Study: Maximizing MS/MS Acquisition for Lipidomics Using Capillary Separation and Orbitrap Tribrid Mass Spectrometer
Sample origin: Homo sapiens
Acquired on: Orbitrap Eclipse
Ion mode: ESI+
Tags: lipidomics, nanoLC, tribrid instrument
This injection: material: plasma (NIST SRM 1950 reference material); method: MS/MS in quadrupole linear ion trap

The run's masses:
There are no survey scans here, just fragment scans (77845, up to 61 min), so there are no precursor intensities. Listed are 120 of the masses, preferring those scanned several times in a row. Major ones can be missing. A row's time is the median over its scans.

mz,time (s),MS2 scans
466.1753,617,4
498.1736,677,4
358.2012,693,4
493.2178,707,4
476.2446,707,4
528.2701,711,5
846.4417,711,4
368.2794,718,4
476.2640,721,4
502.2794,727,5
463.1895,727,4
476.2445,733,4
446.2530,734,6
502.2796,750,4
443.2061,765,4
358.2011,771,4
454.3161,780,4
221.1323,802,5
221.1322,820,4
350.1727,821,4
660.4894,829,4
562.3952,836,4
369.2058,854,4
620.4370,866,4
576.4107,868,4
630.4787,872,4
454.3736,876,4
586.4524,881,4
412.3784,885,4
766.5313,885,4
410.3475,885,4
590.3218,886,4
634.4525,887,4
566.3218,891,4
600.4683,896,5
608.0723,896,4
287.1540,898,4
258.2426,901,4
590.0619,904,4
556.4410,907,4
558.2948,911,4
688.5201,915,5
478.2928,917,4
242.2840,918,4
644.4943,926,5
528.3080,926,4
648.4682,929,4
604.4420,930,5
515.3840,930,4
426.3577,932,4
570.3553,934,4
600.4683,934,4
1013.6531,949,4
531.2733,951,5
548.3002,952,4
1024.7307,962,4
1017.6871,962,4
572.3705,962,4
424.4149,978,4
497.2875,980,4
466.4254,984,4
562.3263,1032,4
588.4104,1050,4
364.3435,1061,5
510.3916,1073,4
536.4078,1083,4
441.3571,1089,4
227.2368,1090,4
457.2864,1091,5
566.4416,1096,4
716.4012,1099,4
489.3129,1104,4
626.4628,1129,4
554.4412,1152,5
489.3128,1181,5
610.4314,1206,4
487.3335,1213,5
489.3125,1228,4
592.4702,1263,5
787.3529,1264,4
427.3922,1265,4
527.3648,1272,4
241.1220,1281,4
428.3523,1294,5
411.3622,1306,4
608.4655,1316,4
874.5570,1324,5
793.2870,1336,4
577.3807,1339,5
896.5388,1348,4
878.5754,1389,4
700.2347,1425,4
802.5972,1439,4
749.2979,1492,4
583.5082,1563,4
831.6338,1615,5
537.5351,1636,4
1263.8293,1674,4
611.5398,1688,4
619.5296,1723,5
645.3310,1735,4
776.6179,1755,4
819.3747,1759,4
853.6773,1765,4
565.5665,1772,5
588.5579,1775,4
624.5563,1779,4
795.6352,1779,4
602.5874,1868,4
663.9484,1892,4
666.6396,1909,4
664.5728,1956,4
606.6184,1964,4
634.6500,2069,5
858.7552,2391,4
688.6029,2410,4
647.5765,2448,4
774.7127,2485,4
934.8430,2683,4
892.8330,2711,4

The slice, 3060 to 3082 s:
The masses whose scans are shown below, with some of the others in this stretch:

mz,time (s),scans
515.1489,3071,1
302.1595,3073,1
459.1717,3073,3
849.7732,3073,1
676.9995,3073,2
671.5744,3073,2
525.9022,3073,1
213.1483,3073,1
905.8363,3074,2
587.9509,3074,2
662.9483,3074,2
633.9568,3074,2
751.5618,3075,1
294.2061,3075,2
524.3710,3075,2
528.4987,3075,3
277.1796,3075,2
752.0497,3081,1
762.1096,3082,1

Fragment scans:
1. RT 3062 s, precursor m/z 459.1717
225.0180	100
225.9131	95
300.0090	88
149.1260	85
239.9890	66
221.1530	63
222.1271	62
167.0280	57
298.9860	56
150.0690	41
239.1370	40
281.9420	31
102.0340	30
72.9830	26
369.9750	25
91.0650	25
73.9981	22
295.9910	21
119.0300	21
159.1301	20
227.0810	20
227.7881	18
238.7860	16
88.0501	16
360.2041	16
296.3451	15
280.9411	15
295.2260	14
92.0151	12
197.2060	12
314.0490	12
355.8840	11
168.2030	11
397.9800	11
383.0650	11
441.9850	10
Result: No formula scored well. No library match.

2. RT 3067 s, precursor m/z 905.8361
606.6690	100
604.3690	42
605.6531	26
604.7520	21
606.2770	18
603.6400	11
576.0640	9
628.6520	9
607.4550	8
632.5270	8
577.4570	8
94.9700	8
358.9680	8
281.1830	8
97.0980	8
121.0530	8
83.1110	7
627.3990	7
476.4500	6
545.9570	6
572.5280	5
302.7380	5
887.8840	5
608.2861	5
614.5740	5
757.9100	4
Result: Tentative composition C57H110NO6+. The selected precursor is its M+1 isotope peak.

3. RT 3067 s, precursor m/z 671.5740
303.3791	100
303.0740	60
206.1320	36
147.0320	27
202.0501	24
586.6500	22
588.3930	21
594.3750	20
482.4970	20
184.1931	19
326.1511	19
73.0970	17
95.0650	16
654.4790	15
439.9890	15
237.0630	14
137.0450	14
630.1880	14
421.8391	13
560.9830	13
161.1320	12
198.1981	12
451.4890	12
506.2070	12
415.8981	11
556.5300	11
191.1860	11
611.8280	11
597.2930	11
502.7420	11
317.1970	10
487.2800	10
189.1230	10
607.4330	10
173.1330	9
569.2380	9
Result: Tentative composition C45H76NaO2+. This ion alone may not settle the call.

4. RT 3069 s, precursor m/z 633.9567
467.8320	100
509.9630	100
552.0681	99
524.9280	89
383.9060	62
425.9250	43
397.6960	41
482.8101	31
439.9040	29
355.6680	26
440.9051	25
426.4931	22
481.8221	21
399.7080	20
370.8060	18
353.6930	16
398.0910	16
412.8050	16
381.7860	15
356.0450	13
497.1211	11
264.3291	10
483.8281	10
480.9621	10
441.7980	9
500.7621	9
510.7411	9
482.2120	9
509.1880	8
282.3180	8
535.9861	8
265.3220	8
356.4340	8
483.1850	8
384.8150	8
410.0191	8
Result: Reads as inorganic or metal-containing ion. (p = 0.65)

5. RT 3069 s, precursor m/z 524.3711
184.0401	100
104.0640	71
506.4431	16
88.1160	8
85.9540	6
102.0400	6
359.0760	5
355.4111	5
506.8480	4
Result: Ion formula C26H55NO7P+; adduct and structure open. This scan alone may not settle the call.

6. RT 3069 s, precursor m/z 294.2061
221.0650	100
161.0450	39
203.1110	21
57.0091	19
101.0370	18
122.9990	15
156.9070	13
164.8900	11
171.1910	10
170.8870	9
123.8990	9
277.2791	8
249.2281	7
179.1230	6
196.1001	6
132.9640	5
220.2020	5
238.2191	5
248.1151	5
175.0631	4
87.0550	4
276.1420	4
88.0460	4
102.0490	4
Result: Tentative composition C17H28NO3+. Much of the strong signal is not assigned to this ion.

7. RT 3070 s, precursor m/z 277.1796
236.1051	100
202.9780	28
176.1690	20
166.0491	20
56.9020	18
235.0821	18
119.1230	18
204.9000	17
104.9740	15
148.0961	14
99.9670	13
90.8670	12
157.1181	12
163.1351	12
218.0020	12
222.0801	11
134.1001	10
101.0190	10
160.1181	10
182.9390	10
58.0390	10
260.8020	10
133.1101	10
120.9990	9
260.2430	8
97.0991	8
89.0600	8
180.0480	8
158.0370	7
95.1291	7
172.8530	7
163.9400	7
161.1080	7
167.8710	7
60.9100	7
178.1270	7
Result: No formula scored well. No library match.

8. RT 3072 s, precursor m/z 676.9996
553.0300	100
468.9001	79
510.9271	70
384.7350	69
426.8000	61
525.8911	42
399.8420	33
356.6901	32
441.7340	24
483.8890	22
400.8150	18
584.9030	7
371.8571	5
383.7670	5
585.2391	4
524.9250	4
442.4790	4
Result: Reads as inorganic or metal-containing ion. (p = 0.65)

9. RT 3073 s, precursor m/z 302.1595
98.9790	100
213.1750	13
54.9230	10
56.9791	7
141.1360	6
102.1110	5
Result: Ion formula C14H24NO6+; adduct and structure open. This scan alone may not settle the call. Much of the strong signal is not assigned to this ion.

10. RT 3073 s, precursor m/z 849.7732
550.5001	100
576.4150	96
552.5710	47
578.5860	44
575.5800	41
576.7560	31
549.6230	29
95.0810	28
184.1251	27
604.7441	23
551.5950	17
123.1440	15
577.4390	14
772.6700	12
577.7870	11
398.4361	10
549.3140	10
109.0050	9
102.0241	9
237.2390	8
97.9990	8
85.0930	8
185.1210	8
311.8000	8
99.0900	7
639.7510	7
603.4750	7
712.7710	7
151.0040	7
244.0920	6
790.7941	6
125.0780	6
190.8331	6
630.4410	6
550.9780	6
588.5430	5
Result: Tentative composition C53H102NO6+. The selected precursor is its M+1 isotope peak.

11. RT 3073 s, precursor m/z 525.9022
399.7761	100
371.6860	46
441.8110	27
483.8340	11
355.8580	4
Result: Reads as inorganic or metal-containing ion. (p = 0.65)

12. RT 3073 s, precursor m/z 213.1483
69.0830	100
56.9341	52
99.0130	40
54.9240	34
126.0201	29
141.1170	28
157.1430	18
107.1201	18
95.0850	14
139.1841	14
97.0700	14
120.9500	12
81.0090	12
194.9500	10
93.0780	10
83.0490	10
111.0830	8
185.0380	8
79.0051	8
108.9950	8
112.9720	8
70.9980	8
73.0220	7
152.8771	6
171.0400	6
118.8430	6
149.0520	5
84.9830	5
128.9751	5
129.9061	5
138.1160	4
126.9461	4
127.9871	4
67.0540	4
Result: Tentative composition C12H21O3+. Much of the strong signal is not assigned to this ion.

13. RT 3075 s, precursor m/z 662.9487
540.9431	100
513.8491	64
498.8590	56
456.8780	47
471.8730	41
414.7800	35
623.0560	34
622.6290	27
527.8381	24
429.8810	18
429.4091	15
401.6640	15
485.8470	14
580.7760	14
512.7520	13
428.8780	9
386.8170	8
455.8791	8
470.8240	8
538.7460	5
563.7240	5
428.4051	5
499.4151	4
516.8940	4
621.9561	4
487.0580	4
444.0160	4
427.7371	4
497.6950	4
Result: Reads as inorganic or metal-containing ion. (p = 0.65)

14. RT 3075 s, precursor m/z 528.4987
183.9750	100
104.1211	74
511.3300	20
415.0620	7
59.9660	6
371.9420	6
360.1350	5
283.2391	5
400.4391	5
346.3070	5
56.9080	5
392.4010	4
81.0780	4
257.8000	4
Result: Tentative composition C32H66NO4+. Much of the strong signal is not assigned to this ion.

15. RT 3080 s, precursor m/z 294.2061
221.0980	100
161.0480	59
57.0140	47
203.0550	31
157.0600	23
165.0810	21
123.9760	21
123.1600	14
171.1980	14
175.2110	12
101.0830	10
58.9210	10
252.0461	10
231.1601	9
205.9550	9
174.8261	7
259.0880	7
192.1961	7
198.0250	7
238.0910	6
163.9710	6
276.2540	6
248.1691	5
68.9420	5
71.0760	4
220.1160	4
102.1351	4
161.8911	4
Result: Tentative composition C17H28NO3+. Much of the strong signal is not assigned to this ion.

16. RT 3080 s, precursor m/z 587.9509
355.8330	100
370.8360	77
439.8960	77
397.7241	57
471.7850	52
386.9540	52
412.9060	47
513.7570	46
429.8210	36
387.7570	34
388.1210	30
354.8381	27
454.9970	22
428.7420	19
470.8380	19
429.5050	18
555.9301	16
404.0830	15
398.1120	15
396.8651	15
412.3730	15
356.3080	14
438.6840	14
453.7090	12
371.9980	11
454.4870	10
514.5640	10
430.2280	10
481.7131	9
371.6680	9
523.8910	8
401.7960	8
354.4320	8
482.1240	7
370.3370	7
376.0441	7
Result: Reads as inorganic or metal-containing ion. (p = 0.65)

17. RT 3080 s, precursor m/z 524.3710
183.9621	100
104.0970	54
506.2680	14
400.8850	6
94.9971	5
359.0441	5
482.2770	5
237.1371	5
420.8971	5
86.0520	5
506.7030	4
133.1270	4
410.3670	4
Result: Tentative composition C26H55NO7P+.

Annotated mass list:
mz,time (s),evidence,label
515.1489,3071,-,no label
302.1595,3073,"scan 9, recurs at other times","probably C14H24NO6+ (the spectrum may be mixed) (perhaps background, or a peak's tail)"
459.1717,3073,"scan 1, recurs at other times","no label (perhaps background, or a peak's tail)"
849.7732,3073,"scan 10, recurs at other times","perhaps an isotope peak of C53H102NO6+ (perhaps background, or a peak's tail)"
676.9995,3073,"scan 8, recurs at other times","probably an inorganic or metal-containing ion (perhaps background, or a peak's tail)"
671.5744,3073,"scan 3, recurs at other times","tentatively C45H76NaO2+ (perhaps background, or a peak's tail)"
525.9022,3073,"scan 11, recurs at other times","probably an inorganic or metal-containing ion (perhaps background, or a peak's tail)"
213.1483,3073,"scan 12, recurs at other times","tentatively C12H21O3+ (the spectrum may be mixed) (perhaps background, or a peak's tail)"
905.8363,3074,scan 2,perhaps an isotope peak of C57H110NO6+
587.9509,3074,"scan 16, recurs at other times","probably an inorganic or metal-containing ion (perhaps background, or a peak's tail)"
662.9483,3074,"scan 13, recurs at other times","probably an inorganic or metal-containing ion (perhaps background, or a peak's tail)"
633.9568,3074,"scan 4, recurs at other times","probably an inorganic or metal-containing ion (perhaps background, or a peak's tail)"
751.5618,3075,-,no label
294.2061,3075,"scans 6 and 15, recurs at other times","tentatively C17H28NO3+ (the spectrum may be mixed) (perhaps background, or a peak's tail)"
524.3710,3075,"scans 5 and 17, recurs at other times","probably C26H55NO7P+ (perhaps background, or a peak's tail)"
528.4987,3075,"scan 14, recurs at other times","tentatively C32H66NO4+ (the spectrum may be mixed) (perhaps background, or a peak's tail)"
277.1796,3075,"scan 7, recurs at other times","no label (perhaps background, or a peak's tail)"
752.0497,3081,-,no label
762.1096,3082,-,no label